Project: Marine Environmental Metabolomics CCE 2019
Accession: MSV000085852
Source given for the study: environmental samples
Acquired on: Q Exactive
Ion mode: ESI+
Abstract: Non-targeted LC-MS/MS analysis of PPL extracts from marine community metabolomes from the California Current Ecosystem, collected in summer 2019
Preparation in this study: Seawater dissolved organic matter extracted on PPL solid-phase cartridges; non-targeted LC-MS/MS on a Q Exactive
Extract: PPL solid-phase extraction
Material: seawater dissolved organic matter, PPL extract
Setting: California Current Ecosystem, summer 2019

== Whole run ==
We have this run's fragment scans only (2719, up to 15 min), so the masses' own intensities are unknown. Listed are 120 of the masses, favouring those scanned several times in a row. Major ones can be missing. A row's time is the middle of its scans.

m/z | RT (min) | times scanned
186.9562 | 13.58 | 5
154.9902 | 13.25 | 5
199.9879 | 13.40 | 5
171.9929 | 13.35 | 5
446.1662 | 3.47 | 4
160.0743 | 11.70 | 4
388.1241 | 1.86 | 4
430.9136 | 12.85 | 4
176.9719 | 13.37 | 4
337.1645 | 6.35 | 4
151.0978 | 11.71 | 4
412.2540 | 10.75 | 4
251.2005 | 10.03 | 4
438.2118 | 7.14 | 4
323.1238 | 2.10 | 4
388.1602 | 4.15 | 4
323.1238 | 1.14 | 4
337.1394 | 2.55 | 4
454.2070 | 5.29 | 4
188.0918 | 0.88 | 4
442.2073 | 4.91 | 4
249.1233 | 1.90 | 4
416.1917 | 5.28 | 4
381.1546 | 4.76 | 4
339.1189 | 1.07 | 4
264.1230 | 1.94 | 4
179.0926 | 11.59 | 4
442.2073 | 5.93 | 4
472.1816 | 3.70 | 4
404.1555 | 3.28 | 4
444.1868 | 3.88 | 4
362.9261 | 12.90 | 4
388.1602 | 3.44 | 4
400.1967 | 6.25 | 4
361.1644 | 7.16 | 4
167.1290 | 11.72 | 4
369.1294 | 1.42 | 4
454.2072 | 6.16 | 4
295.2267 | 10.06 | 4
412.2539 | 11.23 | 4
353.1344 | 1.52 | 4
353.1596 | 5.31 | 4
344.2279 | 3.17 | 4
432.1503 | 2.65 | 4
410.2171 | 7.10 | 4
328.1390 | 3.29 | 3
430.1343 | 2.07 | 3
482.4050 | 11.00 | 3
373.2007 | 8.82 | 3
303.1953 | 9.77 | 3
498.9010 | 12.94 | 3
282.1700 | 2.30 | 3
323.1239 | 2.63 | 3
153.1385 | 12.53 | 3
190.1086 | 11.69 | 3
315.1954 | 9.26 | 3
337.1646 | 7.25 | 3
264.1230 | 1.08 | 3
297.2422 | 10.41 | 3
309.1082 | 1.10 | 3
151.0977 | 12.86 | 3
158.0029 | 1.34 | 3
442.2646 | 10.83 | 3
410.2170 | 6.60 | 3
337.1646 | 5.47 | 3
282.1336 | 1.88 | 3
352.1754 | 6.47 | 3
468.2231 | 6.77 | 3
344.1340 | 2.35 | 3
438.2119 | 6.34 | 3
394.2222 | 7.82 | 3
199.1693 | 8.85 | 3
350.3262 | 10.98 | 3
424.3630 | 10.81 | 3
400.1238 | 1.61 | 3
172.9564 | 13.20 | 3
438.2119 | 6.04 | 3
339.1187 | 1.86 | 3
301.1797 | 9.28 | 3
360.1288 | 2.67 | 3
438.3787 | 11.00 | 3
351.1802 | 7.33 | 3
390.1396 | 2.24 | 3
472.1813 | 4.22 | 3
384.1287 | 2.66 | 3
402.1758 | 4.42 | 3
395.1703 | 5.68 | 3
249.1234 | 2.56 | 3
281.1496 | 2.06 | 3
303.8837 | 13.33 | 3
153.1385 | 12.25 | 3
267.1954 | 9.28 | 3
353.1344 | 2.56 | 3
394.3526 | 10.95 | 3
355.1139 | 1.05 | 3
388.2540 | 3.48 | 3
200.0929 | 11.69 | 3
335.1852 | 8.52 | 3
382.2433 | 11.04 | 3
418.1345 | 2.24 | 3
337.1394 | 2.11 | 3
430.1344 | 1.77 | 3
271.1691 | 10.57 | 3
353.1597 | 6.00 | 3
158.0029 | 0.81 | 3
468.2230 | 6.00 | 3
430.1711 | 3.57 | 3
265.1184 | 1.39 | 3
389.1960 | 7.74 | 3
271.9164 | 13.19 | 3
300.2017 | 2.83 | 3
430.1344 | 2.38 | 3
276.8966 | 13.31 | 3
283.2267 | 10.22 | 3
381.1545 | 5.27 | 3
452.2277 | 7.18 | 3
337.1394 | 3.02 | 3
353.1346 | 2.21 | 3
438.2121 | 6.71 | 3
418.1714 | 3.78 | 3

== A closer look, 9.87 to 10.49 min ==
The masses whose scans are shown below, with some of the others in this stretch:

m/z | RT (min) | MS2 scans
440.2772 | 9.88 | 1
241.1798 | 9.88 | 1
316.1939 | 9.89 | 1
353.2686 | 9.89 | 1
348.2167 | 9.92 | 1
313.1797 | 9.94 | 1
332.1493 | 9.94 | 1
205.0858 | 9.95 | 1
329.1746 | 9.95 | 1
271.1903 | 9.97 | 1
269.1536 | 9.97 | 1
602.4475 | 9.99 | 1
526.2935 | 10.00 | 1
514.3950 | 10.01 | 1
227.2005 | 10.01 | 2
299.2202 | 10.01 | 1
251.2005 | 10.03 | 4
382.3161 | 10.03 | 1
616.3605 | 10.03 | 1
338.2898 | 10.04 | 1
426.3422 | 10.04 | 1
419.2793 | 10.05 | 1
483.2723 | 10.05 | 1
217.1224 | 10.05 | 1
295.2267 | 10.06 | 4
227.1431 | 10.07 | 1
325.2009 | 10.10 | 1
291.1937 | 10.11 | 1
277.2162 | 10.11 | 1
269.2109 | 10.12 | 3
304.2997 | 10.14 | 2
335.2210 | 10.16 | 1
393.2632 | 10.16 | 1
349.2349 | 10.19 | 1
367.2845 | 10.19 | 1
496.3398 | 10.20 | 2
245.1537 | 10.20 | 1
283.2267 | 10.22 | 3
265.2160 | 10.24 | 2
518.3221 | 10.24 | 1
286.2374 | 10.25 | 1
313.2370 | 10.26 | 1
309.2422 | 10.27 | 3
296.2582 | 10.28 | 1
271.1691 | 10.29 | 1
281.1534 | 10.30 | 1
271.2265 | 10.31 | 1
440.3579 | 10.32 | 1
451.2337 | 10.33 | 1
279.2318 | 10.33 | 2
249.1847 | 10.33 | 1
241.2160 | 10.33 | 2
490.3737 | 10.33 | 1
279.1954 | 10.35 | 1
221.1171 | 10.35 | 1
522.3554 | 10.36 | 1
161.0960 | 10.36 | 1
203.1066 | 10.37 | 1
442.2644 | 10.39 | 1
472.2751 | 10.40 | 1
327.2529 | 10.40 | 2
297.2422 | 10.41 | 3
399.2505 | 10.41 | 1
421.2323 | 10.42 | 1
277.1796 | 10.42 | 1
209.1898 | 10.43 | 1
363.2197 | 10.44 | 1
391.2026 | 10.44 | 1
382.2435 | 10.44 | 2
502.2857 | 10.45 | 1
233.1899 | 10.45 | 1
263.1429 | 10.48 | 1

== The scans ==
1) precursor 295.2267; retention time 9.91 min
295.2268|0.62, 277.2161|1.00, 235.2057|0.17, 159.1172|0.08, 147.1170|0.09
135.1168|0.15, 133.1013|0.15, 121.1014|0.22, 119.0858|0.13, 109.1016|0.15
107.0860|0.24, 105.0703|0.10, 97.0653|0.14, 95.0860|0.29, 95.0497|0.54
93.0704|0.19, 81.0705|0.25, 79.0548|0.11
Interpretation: Ion formula C18H31O3+; adduct and structure open. Estimated probability 1.00.
Fragment ions:
- 79.0548 C6H7+
- 81.0705 C6H9+
- 93.0704 C7H9+
- 95.0497 C6H7O+
- 95.0860 C7H11+
- 97.0653 C6H9O+ (loss of C12H22O2)
- 105.0703 C8H9+ (loss of C10H22O3)
- 107.0860 C8H11+ (loss of C10H20O3)
- 109.1016 C8H13+ (loss of C10H18O3)
- 119.0858 C9H11+ (loss of C9H20O3)
- 121.1014 C9H13+ (loss of C9H18O3)
- 135.1168 C10H15+ (loss of C8H16O3)
- 147.1170 C11H15+ (loss of C7H16O3)
- 235.2057 C16H27O+ (loss of C2H4O2)
- 295.2268 C18H31O3+ (precursor)

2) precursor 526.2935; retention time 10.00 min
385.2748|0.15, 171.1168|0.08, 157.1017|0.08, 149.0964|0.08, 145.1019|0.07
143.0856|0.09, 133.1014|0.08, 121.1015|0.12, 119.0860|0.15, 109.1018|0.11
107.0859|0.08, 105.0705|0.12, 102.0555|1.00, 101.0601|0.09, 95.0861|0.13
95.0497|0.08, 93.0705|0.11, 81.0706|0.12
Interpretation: A weak lead: LPE 22:6, C27H44NO7P, [M+H]+. Estimated probability 0.53.
Fragment ions:
- 81.0706 C6H9+
- 93.0705 C7H9+
- 95.0497 C6H7O+
- 95.0861 C7H11+
- 101.0601 C5H9O2+
- 102.0555 C4H8NO2+
- 105.0705 C8H9+
- 107.0859 C8H11+
- 109.1018 C8H13+
- 119.0860 C9H11+
- 121.1015 C9H13+
- 143.0856 C11H11+
- 149.0964 C10H13O+
- 171.1168 C13H15+
- 385.2748 C25H37O3+ (loss of C2H8NO4P)

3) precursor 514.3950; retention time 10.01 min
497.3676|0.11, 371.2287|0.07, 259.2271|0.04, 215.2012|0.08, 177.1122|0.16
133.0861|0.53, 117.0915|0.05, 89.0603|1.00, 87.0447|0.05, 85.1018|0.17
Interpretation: Tentatively CCCCCCCCCOCCOCCOCCOCCOCCOCCOCCOCCO (C25H52O9, [M+NH4]+). Estimated probability 0.65. Likely class: Organooxygen compounds.
Fragment ions:
- 85.1018 C6H13+
- 87.0447 C4H7O2+
- 89.0603 C4H9O2+
- 117.0915 C6H13O2+
- 177.1122 C8H17O4+
- 215.2012 C13H27O2+
- 259.2271 C15H31O3+
- 371.2287 C16H35O9+ (loss of C9H21N)
Candidates for C25H52O9 [M+NH4]+, with the chance of each:
- CCCCCCCCCOCCOCCOCCOCCOCCOCCOCCOCCO 0.65
- none of these 0.35

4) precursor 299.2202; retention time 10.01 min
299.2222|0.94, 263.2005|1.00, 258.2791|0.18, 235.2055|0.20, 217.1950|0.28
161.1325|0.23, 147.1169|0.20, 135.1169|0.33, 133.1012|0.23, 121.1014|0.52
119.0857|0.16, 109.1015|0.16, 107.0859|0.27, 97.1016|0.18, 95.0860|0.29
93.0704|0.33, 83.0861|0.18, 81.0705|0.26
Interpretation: Losses from the precursor: 2 H2O to 263.2005, CH2O2 + H2O to 235.2055. Low-mass fragments fit 135.1169 C10H15+, 121.1014 C9H13+, 109.1015 C8H13+, 107.0859 C8H11+, 97.1016 C7H13+, 95.0860 C7H11+, 93.0704 C7H9+, 83.0861 C6H11+, 81.0705 C6H9+.

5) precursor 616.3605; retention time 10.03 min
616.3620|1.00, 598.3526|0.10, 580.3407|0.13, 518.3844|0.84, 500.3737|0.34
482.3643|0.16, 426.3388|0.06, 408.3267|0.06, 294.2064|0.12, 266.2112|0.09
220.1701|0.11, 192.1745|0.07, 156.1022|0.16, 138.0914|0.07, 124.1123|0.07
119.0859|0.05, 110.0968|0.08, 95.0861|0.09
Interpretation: Losses from the precursor: H2O to 598.3526, 2 H2O to 580.3407, H3PO4 to 518.3844. Low-mass fragments fit 156.1022 C8H14NO2+, 138.0914 C8H12NO+, 124.1123 C8H14N+, 119.0859 C9H11+, 110.0968 C7H12N+, 95.0861 C7H11+.

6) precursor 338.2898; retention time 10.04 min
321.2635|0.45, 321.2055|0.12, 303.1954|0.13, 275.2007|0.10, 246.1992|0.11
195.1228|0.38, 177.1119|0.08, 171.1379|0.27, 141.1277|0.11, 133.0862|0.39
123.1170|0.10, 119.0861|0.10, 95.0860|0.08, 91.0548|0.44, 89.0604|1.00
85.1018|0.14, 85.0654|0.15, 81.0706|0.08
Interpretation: C17H40NO5+; most likely C17H36O5 as [M+NH4]+. No structure assigned. Estimated probability 0.92. Likely class: Organooxygen compounds. This scan alone may not settle the call.
Fragment ions:
- 81.0706 C6H9+
- 85.0654 C5H9O+
- 85.1018 C6H13+
- 91.0548 C7H7+
- 95.0860 C7H11+
- 119.0861 C9H11+
- 123.1170 C9H15+
- 141.1277 C9H17O+
- 171.1379 C10H19O2+
- 195.1228 C8H19O5+ (loss of C9H21N)
Candidates for C17H36O5 [M+NH4]+, with the chance of each:
- 2-[2-[2-(2-nonoxyethoxy)ethoxy]ethoxy]ethanol, CCCCCCCCCOCCOCCOCCOCCO 0.24
- none of these 0.76

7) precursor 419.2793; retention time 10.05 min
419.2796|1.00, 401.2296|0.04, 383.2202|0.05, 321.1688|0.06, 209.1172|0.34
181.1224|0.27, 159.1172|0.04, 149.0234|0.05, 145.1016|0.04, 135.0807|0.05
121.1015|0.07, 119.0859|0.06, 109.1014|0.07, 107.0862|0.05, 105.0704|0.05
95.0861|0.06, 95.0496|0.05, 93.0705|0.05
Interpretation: [M+H]+ of C25H38O5; probably smenopyrone, CCc1oc(C(C)C(O)C(C)C2=C(C)C(=O)C(C)C(C(C)CC)O2)c(C)c(=O)c1C or a near isomer. Estimated probability 0.73.
Fragment ions:
- 93.0705 C7H9+
- 95.0496 C6H7O+
- 95.0861 C7H11+
- 105.0704 C8H9+
- 107.0862 C8H11+
- 109.1014 C8H13+
- 119.0859 C9H11+
- 121.1015 C9H13+
- 135.0807 C9H11O+
- 149.0234 C8H5O3+
- 181.1224 C11H17O2+
- 209.1172 C12H17O3+
- 419.2796 C25H39O5+ (precursor)
Candidates for C25H38O5 [M+H]+, with the chance of each:
- smenopyrone, CCc1oc(C(C)C(O)C(C)C2=C(C)C(=O)C(C)C(C(C)CC)O2)c(C)c(=O)c1C 0.38
- none of these 0.62

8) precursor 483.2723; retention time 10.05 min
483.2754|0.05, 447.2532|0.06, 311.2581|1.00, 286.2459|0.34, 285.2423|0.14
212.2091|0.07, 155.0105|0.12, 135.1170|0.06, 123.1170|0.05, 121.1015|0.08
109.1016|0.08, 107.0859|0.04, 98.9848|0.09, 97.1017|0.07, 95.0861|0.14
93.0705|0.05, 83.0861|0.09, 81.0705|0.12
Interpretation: Ion formula C22H44O9P+; adduct and structure open.

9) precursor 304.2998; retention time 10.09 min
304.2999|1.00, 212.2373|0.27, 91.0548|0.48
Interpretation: Benzododecinium, CCCCCCCCCCCC[N+](C)(C)Cc1ccccc1 or a close isomer (C21H38N, [M]+). Estimated probability 0.97. Likely class: Benzene and substituted derivatives.
Fragment ions:
- 91.0548 C7H7+
- 212.2373 C14H30N+ (loss of C7H8)
- 304.2999 C21H38N+ (precursor)

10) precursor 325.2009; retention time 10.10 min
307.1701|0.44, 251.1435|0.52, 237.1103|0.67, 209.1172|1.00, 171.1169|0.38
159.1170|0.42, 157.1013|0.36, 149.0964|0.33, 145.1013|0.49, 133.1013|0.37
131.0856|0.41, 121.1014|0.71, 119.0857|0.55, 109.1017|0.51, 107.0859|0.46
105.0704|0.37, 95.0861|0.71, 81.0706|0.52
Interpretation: C18H29O5+; most likely C18H28O5 as [M+H]+. No structure assigned. Estimated probability 0.85.
Fragment ions:
- 81.0706 C6H9+
- 95.0861 C7H11+
- 105.0704 C8H9+
- 107.0859 C8H11+
- 109.1017 C8H13+
- 119.0857 C9H11+
- 121.1014 C9H13+
- 131.0856 C10H11+ (loss of C8H18O5)
- 149.0964 C10H13O+ (loss of C8H16O4)
- 171.1169 C13H15+
- 209.1172 C12H17O3+ (loss of C6H12O2)
Candidates for C18H28O5 [M+H]+, with the chance of each:
- Hynapene A, CC1CC(C)C2C(C1)C(O)C(O)C(C)C2(O)C=CC=CC(=O)O 0.07
- CC12CCC(O)CC1=CC(O)C1C2OCC2(C)C(O)C(O)CC12 0.06
- none of these 0.87

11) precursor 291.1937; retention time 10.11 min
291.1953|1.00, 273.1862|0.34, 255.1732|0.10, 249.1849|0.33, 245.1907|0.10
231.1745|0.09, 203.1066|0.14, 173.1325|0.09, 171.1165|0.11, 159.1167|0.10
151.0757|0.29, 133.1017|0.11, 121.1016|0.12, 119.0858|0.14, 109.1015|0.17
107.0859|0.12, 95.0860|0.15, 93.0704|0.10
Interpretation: Losses from the precursor: 2 H2O to 255.1732, C2H2O to 249.1849, C2H4O2 to 231.1745. Low-mass fragments fit 121.1016 C9H13+, 109.1015 C8H13+, 107.0859 C8H11+, 95.0860 C7H11+, 93.0704 C7H9+.

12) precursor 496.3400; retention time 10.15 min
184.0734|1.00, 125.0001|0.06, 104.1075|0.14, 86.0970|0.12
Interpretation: Level 3: LPC 16:0 | C24H50NO7P | [M+H]+. The spectrum gives chain length, not branching or attachment site.
Fragment ions:
- 86.0970 C5H12N+
- 104.1075 C5H14NO+
- 125.0001 C2H6O4P+
- 184.0734 C5H15NO4P+

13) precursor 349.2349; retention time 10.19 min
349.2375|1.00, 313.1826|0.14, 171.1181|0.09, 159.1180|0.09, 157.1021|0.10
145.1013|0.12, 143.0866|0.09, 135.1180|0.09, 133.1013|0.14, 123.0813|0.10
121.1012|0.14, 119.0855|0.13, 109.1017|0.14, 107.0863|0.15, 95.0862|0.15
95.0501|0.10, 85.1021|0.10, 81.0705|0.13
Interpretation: C19H34NaO4+; most likely C19H34O4 as [M+Na]+. No structure assigned. This ion alone may not settle the call. Estimated probability 0.88.
Fragment ions:
- 81.0705 C6H9+
- 85.1021 C6H13+
- 95.0501 C6H7O+
- 95.0862 C7H11+
- 107.0863 C8H11+
- 109.1017 C8H13+
- 119.0855 C9H11+
- 121.1012 C9H13+
- 123.0813 C8H11O+
- 135.1180 C10H15+
- 143.0866 C11H11+
- 171.1181 C13H15+
- 349.2375 C19H34NaO4+ (precursor)

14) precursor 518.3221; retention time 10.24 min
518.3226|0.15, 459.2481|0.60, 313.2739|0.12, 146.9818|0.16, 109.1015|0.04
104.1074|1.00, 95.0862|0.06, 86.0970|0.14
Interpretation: Elutes with scan 12, and together they fit one molecule, C24H50NO7P, as [M+H]+ there and [M+Na]+ here. Likely the lipid LPC 16:0 (C24H50NO7P, [M+Na]+). Estimated probability 0.70.
Fragment ions:
- 86.0970 C5H12N+
- 95.0862 C7H11+
- 104.1074 C5H14NO+
- 109.1015 C8H13+
- 146.9818 C2H5NaO4P+
- 313.2739 C19H37O3+
- 518.3226 C24H50NNaO7P+ (precursor)

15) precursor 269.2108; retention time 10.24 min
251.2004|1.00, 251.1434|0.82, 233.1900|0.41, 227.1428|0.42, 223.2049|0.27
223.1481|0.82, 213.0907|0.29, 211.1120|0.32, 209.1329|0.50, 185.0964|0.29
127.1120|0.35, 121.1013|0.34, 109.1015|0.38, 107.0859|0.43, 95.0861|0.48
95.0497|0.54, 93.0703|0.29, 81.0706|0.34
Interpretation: Ion formula probably C16H29O3+. Estimated probability 0.84.
Fragment ions:
- 81.0706 C6H9+ (loss of C10H20O3)
- 93.0703 C7H9+ (loss of C9H20O3)
- 95.0497 C6H7O+ (loss of C10H22O2)
- 95.0861 C7H11+ (loss of C9H18O3)
- 107.0859 C8H11+ (loss of C8H18O3)
- 109.1015 C8H13+ (loss of C8H16O3)
- 121.1013 C9H13+ (loss of C7H16O3)
- 127.1120 C8H15O+ (loss of C8H14O2)
- 233.1900 C16H25O+ (loss of 2 H2O)

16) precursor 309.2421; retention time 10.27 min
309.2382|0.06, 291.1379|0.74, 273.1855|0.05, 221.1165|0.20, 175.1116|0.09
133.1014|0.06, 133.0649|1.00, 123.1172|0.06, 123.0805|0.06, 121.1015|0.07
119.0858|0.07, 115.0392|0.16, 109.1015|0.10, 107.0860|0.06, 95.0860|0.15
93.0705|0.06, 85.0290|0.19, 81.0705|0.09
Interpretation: Ion formula C19H33O3+; adduct and structure open. This scan alone may not settle the call. Estimated probability 0.98.
Fragment ions:
- 81.0705 C6H9+
- 85.0290 C4H5O2+
- 93.0705 C7H9+
- 95.0860 C7H11+
- 107.0860 C8H11+
- 109.1015 C8H13+
- 115.0392 C5H7O3+ (loss of C14H26)
- 119.0858 C9H11+ (loss of C10H22O3)
- 121.1015 C9H13+ (loss of C10H20O3)
- 123.0805 C8H11O+ (loss of C11H22O2)
- 123.1172 C9H15+ (loss of C10H18O3)
- 133.0649 C9H9O+

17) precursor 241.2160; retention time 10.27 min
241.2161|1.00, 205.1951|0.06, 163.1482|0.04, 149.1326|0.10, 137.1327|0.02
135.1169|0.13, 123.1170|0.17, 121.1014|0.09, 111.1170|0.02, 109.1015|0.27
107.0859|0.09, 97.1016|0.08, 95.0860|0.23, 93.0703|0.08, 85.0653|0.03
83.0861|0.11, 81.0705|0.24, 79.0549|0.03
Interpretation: C15H29O2+; most likely C15H28O2 as [M+H]+. No structure assigned. Estimated probability 0.89.
Fragment ions:
- 79.0549 C6H7+
- 81.0705 C6H9+ (loss of C9H20O2)
- 83.0861 C6H11+ (loss of C9H18O2)
- 85.0653 C5H9O+ (loss of C10H20O)
- 93.0703 C7H9+
- 95.0860 C7H11+ (loss of C8H18O2)
- 97.1016 C7H13+ (loss of C8H16O2)
- 107.0859 C8H11+
- 109.1015 C8H13+ (loss of C7H16O2)
- 111.1170 C8H15+ (loss of C7H14O2)
- 121.1014 C9H13+
- 123.1170 C9H15+ (loss of C6H14O2)
- 137.1327 C10H17+ (loss of C5H12O2)
- 163.1482 C12H19+
- 205.1951 C15H25+ (loss of 2 H2O)
- 241.2161 C15H29O2+ (precursor)

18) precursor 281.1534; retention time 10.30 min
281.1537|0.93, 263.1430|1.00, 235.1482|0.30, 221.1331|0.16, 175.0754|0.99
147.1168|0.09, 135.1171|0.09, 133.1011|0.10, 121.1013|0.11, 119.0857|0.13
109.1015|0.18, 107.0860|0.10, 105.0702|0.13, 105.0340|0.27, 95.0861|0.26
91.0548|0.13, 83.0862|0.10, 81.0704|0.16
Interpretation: C19H21O2+; most likely C19H20O2 as [M+H]+. No structure assigned. Estimated probability 0.82.
Fragment ions:
- 81.0704 C6H9+
- 83.0862 C6H11+ (loss of C13H10O2)
- 91.0548 C7H7+ (loss of C12H14O2)
- 95.0861 C7H11+ (loss of C12H10O2)
- 105.0340 C7H5O+ (loss of C12H16O)
- 105.0702 C8H9+ (loss of C11H12O2)
- 107.0860 C8H11+ (loss of C11H10O2)
- 109.1015 C8H13+ (loss of C11H8O2)
- 119.0857 C9H11+ (loss of C10H10O2)
- 121.1013 C9H13+ (loss of C10H8O2)
- 135.1171 C10H15+ (loss of C9H6O2)
- 147.1168 C11H15+ (loss of C8H6O2)
- 175.0754 C11H11O2+ (loss of C8H10)
- 221.1331 C17H17+ (loss of C2H4O2)
- 235.1482 C18H19+ (loss of CH2O2)
- 281.1537 C19H21O2+ (precursor)

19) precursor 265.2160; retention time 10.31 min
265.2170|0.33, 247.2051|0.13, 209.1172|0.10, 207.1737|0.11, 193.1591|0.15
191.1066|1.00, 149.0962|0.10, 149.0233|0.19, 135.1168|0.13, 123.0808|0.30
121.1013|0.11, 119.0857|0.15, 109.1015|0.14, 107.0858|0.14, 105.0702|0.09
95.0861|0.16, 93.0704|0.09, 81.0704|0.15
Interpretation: Ion formula C17H29O2+; adduct and structure open.

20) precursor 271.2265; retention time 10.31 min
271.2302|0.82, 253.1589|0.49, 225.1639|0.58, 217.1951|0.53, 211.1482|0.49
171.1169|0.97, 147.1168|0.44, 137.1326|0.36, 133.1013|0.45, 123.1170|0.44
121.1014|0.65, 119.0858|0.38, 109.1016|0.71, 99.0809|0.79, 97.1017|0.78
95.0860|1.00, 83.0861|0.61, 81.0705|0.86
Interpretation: C16H31O3+; most likely C16H30O3 as [M+H]+. No structure assigned. Estimated probability 0.84.
Fragment ions:
- 81.0705 C6H9+ (loss of C10H22O3)
- 83.0861 C6H11+ (loss of C10H20O3)
- 95.0860 C7H11+ (loss of C9H20O3)
- 97.1017 C7H13+ (loss of C9H18O3)
- 99.0809 C6H11O+ (loss of C10H20O2)
- 109.1016 C8H13+ (loss of C8H18O3)
- 119.0858 C9H11+
- 121.1014 C9H13+
- 123.1170 C9H15+ (loss of C7H16O3)
- 137.1326 C10H17+ (loss of C6H14O3)
- 147.1168 C11H15+
- 217.1951 C16H25+ (loss of 3 H2O)
- 271.2302 C16H31O3+ (precursor)

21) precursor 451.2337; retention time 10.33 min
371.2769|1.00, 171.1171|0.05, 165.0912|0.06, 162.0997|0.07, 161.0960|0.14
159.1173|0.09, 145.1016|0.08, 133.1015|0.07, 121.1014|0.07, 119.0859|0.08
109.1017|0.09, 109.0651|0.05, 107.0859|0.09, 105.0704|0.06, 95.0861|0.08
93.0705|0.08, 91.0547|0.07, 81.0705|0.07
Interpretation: Ion formula probably C24H35O8+. This ion alone may not settle the call. Much of the strong signal is not assigned to this ion.

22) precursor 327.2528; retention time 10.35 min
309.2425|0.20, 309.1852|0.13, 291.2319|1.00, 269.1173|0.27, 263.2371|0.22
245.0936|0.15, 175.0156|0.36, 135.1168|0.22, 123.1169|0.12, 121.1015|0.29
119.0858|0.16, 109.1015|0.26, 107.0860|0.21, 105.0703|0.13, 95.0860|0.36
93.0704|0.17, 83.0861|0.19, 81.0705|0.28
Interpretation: Ion formula C19H35O4+; adduct and structure open. Estimated probability 1.00.
Fragment ions:
- 81.0705 C6H9+
- 83.0861 C6H11+
- 93.0704 C7H9+
- 95.0860 C7H11+
- 105.0703 C8H9+
- 107.0860 C8H11+
- 109.1015 C8H13+
- 119.0858 C9H11+
- 121.1015 C9H13+
- 123.1169 C9H15+
- 135.1168 C10H15+ (loss of C9H20O4)
- 263.2371 C18H31O+ (loss of CH2O2 + H2O)

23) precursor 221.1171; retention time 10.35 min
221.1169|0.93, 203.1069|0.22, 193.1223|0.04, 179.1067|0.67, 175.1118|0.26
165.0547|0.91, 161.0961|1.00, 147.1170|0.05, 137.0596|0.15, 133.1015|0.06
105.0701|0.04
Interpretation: C13H17O3+; most likely C13H16O3 as [M+H]+. No structure assigned. Estimated probability 0.82.
Fragment ions:
- 105.0701 C8H9+ (loss of C5H8O3)
- 137.0596 C8H9O2+ (loss of C5H8O)
- 147.1170 C11H15+ (loss of C2H2O3)
- 161.0961 C11H13O+ (loss of C2H4O2)
- 165.0547 C9H9O3+ (loss of C4H8)
- 175.1118 C12H15O+ (loss of CH2O2)
- 179.1067 C11H15O2+ (loss of C2H2O)
- 193.1223 C12H17O2+ (loss of CO)
- 203.1069 C13H15O2+ (loss of H2O)
- 221.1169 C13H17O3+ (precursor)
Candidates for C13H16O3 [M+H]+, with the chance of each:
- CC(=O)C=CC12OC1(C)C=CC(=O)C2(C)C 0.15
- 7-tert-butyl-1-oxaspiro[4.5]deca-6,9-diene-2,8-dione, CC(C)(C)C1=CC2(C=CC1=O)CCC(=O)O2 0.05
- none of these 0.80

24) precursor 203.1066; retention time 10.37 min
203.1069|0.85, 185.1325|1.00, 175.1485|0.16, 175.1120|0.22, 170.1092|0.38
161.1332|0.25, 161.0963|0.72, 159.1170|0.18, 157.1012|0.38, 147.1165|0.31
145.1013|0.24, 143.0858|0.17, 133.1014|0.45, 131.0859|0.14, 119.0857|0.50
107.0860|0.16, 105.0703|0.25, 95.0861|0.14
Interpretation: Comes out with scan 23, and together they fit one molecule, C13H16O3, as [M+H]+ there and [M+H-H2O]+ here. So this ion is probably C13H15O2+.
Fragment ions:
- 95.0861 C7H11+ (loss of C6H4O2)
- 105.0703 C8H9+ (loss of C5H6O2)
- 107.0860 C8H11+ (loss of C5H4O2)
- 119.0857 C9H11+ (loss of C4H4O2)
- 131.0859 C10H11+ (loss of C3H4O2)
- 143.0858 C11H11+ (loss of C2H4O2)
- 147.1165 C11H15+ (loss of C2O2)
- 161.0963 C11H13O+ (loss of C2H2O)
- 175.1120 C12H15O+ (loss of CO)
- 203.1069 C13H15O2+ (precursor)

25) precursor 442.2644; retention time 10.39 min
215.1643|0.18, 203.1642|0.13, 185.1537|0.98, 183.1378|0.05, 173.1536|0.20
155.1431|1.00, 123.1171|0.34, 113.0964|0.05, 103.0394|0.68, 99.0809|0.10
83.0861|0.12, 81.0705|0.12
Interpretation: C19H40NO10+; most likely C19H36O10 as [M+NH4]+. No structure assigned. Estimated probability 0.86.
Fragment ions:
- 81.0705 C6H9+
- 83.0861 C6H11+
- 99.0809 C6H11O+
- 103.0394 C4H7O3+
- 113.0964 C7H13O+
- 123.1171 C9H15+
- 155.1431 C10H19O+
- 173.1536 C10H21O2+
- 183.1378 C11H19O2+
- 185.1537 C11H21O2+
- 203.1642 C11H23O3+
- 215.1643 C12H23O3+

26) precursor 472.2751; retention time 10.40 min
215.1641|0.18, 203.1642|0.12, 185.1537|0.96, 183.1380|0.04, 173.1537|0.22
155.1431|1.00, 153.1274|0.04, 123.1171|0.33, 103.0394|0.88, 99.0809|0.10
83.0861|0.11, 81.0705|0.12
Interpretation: C20H42NO11+; most likely C20H38O11 as [M+NH4]+. No structure assigned. Estimated probability 0.86.
Fragment ions:
- 81.0705 C6H9+
- 83.0861 C6H11+
- 99.0809 C6H11O+
- 103.0394 C4H7O3+
- 123.1171 C9H15+
- 153.1274 C10H17O+
- 155.1431 C10H19O+
- 173.1537 C10H21O2+
- 183.1380 C11H19O2+
- 185.1537 C11H21O2+
- 203.1642 C11H23O3+
- 215.1641 C12H23O3+

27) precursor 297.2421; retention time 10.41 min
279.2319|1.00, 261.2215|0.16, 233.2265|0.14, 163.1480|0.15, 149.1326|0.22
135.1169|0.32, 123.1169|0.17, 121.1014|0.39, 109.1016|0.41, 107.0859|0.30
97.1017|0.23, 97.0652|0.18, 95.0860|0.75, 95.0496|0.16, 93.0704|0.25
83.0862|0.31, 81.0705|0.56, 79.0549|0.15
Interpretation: Ion formula C18H33O3+; adduct and structure open. Estimated probability 1.00.
Fragment ions:
- 79.0549 C6H7+
- 81.0705 C6H9+
- 83.0862 C6H11+
- 93.0704 C7H9+
- 95.0496 C6H7O+
- 95.0860 C7H11+
- 97.0652 C6H9O+
- 97.1017 C7H13+
- 107.0859 C8H11+ (loss of C10H22O3)
- 109.1016 C8H13+ (loss of C10H20O3)
- 121.1014 C9H13+ (loss of C9H20O3)
- 123.1169 C9H15+ (loss of C9H18O3)
- 135.1169 C10H15+ (loss of C8H18O3)
- 149.1326 C11H17+ (loss of C7H16O3)
- 163.1480 C12H19+ (loss of C6H14O3)
- 233.2265 C17H29+ (loss of CH2O2 + H2O)
- 261.2215 C18H29O+ (loss of 2 H2O)

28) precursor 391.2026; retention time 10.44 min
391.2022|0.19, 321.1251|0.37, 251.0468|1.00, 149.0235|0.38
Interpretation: C22H32O4P+; most likely C22H31O4P as [M+H]+. No structure assigned. Estimated probability 0.99. Likely class: Organic phosphoric acids and derivatives.
Fragment ions:
- 251.0468 C12H12O4P+ (loss of C10H20)
- 391.2022 C22H32O4P+ (precursor)
Candidates for C22H31O4P [M+H]+, with the chance of each:
- bis[4-(2-methylbutan-2-yl)phenyl] hydrogen phosphate, CCC(C)(C)c1ccc(OP(=O)(O)Oc2ccc(C(C)(C)CC)cc2)cc1 0.11
- none of these 0.89

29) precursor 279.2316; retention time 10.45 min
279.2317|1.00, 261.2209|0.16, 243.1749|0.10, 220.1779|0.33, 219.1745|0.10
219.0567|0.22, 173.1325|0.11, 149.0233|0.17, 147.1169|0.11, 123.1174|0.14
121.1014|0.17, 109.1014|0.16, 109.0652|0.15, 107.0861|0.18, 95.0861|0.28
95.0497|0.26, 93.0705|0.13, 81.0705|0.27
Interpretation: Ion formula C18H31O2+; adduct and structure open. Estimated probability 0.94.
Fragment ions:
- 81.0705 C6H9+ (loss of C12H22O2)
- 93.0705 C7H9+ (loss of C11H22O2)
- 95.0497 C6H7O+ (loss of C12H24O)
- 95.0861 C7H11+ (loss of C11H20O2)
- 107.0861 C8H11+ (loss of C10H20O2)
- 109.0652 C7H9O+ (loss of C11H22O)
- 109.1014 C8H13+ (loss of C10H18O2)
- 121.1014 C9H13+ (loss of C9H18O2)
- 123.1174 C9H15+ (loss of C9H16O2)
- 147.1169 C11H15+ (loss of C7H16O2)
- 219.1745 C15H23O+ (loss of C3H8O)
- 279.2317 C18H31O2+ (precursor)

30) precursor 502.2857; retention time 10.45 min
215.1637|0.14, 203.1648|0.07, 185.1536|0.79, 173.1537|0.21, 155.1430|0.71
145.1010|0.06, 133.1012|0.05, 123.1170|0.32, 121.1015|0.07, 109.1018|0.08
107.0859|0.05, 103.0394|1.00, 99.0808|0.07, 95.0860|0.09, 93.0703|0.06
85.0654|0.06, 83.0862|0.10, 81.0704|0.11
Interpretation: C21H44NO12+; most likely C21H40O12 as [M+NH4]+. No structure assigned. Estimated probability 0.85.
Fragment ions:
- 81.0704 C6H9+
- 83.0862 C6H11+
- 85.0654 C5H9O+
- 93.0703 C7H9+
- 95.0860 C7H11+
- 99.0808 C6H11O+
- 103.0394 C4H7O3+
- 107.0859 C8H11+
- 109.1018 C8H13+
- 121.1015 C9H13+
- 123.1170 C9H15+
- 155.1430 C10H19O+
- 173.1537 C10H21O2+
- 185.1536 C11H21O2+
- 203.1648 C11H23O3+

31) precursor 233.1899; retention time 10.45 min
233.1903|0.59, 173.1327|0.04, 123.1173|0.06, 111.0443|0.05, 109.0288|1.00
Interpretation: Ion formula C16H25O+; adduct and structure open.

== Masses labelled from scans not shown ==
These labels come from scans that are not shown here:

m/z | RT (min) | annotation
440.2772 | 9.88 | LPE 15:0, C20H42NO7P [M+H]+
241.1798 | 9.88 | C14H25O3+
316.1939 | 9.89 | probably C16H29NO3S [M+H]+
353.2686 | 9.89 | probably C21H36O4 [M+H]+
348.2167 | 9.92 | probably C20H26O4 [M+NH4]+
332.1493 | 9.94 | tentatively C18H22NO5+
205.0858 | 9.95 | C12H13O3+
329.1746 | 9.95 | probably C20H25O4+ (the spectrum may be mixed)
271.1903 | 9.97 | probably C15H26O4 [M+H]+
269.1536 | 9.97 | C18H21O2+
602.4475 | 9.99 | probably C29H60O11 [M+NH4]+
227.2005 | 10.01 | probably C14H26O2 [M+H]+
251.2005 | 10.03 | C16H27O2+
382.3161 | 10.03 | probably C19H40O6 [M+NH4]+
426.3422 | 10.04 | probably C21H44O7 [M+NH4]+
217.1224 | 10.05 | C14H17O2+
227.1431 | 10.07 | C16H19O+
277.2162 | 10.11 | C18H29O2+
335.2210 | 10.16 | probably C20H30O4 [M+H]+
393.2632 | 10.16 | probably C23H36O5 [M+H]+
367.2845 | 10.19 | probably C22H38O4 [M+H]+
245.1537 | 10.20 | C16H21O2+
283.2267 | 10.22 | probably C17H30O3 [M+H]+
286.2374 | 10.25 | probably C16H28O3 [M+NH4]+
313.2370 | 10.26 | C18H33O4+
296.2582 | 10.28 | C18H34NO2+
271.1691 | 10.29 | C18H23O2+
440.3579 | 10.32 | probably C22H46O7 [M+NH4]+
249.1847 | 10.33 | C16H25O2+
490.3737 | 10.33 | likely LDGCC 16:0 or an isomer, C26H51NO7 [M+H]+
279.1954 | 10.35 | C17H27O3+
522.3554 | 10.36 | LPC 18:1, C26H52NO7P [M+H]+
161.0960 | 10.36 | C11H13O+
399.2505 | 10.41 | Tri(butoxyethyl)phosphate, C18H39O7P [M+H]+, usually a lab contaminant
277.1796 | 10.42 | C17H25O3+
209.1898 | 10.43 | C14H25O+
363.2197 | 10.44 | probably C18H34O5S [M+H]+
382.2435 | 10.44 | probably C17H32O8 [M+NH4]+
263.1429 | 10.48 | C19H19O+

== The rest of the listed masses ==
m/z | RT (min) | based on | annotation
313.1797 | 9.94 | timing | probably [M+H-H2O]+ of the molecule that gives 348.2167 (C20H26O4)
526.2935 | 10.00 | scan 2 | tentatively LPE 22:6, C27H44NO7P [M+H]+
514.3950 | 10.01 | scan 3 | tentatively CCCCCCCCCOCCOCCOCCOCCOCCOCCOCCOCCO, C25H52O9 [M+NH4]+, usually a lab contaminant
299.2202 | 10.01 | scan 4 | unlabelled
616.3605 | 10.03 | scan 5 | unlabelled
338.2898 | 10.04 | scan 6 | probably C17H36O5 [M+NH4]+
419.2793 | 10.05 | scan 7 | likely smenopyrone or an isomer, C25H38O5 [M+H]+
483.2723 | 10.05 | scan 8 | probably C22H44O9P+
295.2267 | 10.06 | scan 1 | C18H31O3+
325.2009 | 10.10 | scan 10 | probably C18H28O5 [M+H]+
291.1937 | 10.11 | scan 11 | unlabelled
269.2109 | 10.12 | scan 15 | tentatively C16H29O3+
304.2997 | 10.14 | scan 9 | Benzododecinium or an isomer, C21H38N [M]+, usually a lab contaminant
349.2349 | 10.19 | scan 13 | probably C19H34O4 [M+Na]+
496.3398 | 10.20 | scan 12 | LPC 16:0, C24H50NO7P [M+H]+
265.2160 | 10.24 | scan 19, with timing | probably [M+H-H2O]+ of the molecule that gives 283.2267 (C17H30O3)
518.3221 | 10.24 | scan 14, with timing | probably [M+Na]+ of the molecule that gives 496.3398 (LPC 16:0)
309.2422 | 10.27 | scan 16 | probably C19H33O3+
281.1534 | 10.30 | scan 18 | probably C19H20O2 [M+H]+
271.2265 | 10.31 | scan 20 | probably C16H30O3 [M+H]+
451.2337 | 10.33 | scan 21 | tentatively C24H35O8+ (the spectrum may be mixed)
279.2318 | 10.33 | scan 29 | C18H31O2+
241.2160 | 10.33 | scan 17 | probably C15H28O2 [M+H]+
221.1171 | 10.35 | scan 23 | probably C13H16O3 [M+H]+
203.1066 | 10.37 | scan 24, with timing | probably [M+H-H2O]+ of the molecule that gives 221.1171 (C13H16O3)
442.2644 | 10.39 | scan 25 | probably C19H36O10 [M+NH4]+
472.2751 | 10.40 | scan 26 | probably C20H38O11 [M+NH4]+
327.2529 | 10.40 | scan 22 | C19H35O4+
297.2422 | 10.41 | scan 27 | C18H33O3+
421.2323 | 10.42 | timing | probably [M+Na]+ of the molecule that gives 399.2505 (Tri(butoxyethyl)phosphate), usually a lab contaminant
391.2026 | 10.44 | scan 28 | probably C22H31O4P [M+H]+
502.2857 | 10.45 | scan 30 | probably C21H40O12 [M+NH4]+
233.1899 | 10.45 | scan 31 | probably C16H25O+

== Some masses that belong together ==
- At 9.92 min, 2 masses probably come from one molecule, C20H26O4: 348.2167 [M+NH4]+ and 313.1797 [M+H-H2O]+.
- At 10.20 min, 2 masses probably come from one molecule, LPC 16:0 (C24H50NO7P): 496.3398 [M+H]+ and 518.3221 [M+Na]+.
- At 10.22 min, 2 masses probably come from one molecule, C17H30O3: 283.2267 [M+H]+ and 265.2160 [M+H-H2O]+.
- At 10.35 min, 2 masses probably come from one molecule, C13H16O3: 221.1171 [M+H]+ and 203.1066 [M+H-H2O]+.
- At 10.41 min, 2 masses probably come from one molecule, Tri(butoxyethyl)phosphate (C18H39O7P), usually a lab contaminant: 399.2505 [M+H]+ and 421.2323 [M+Na]+.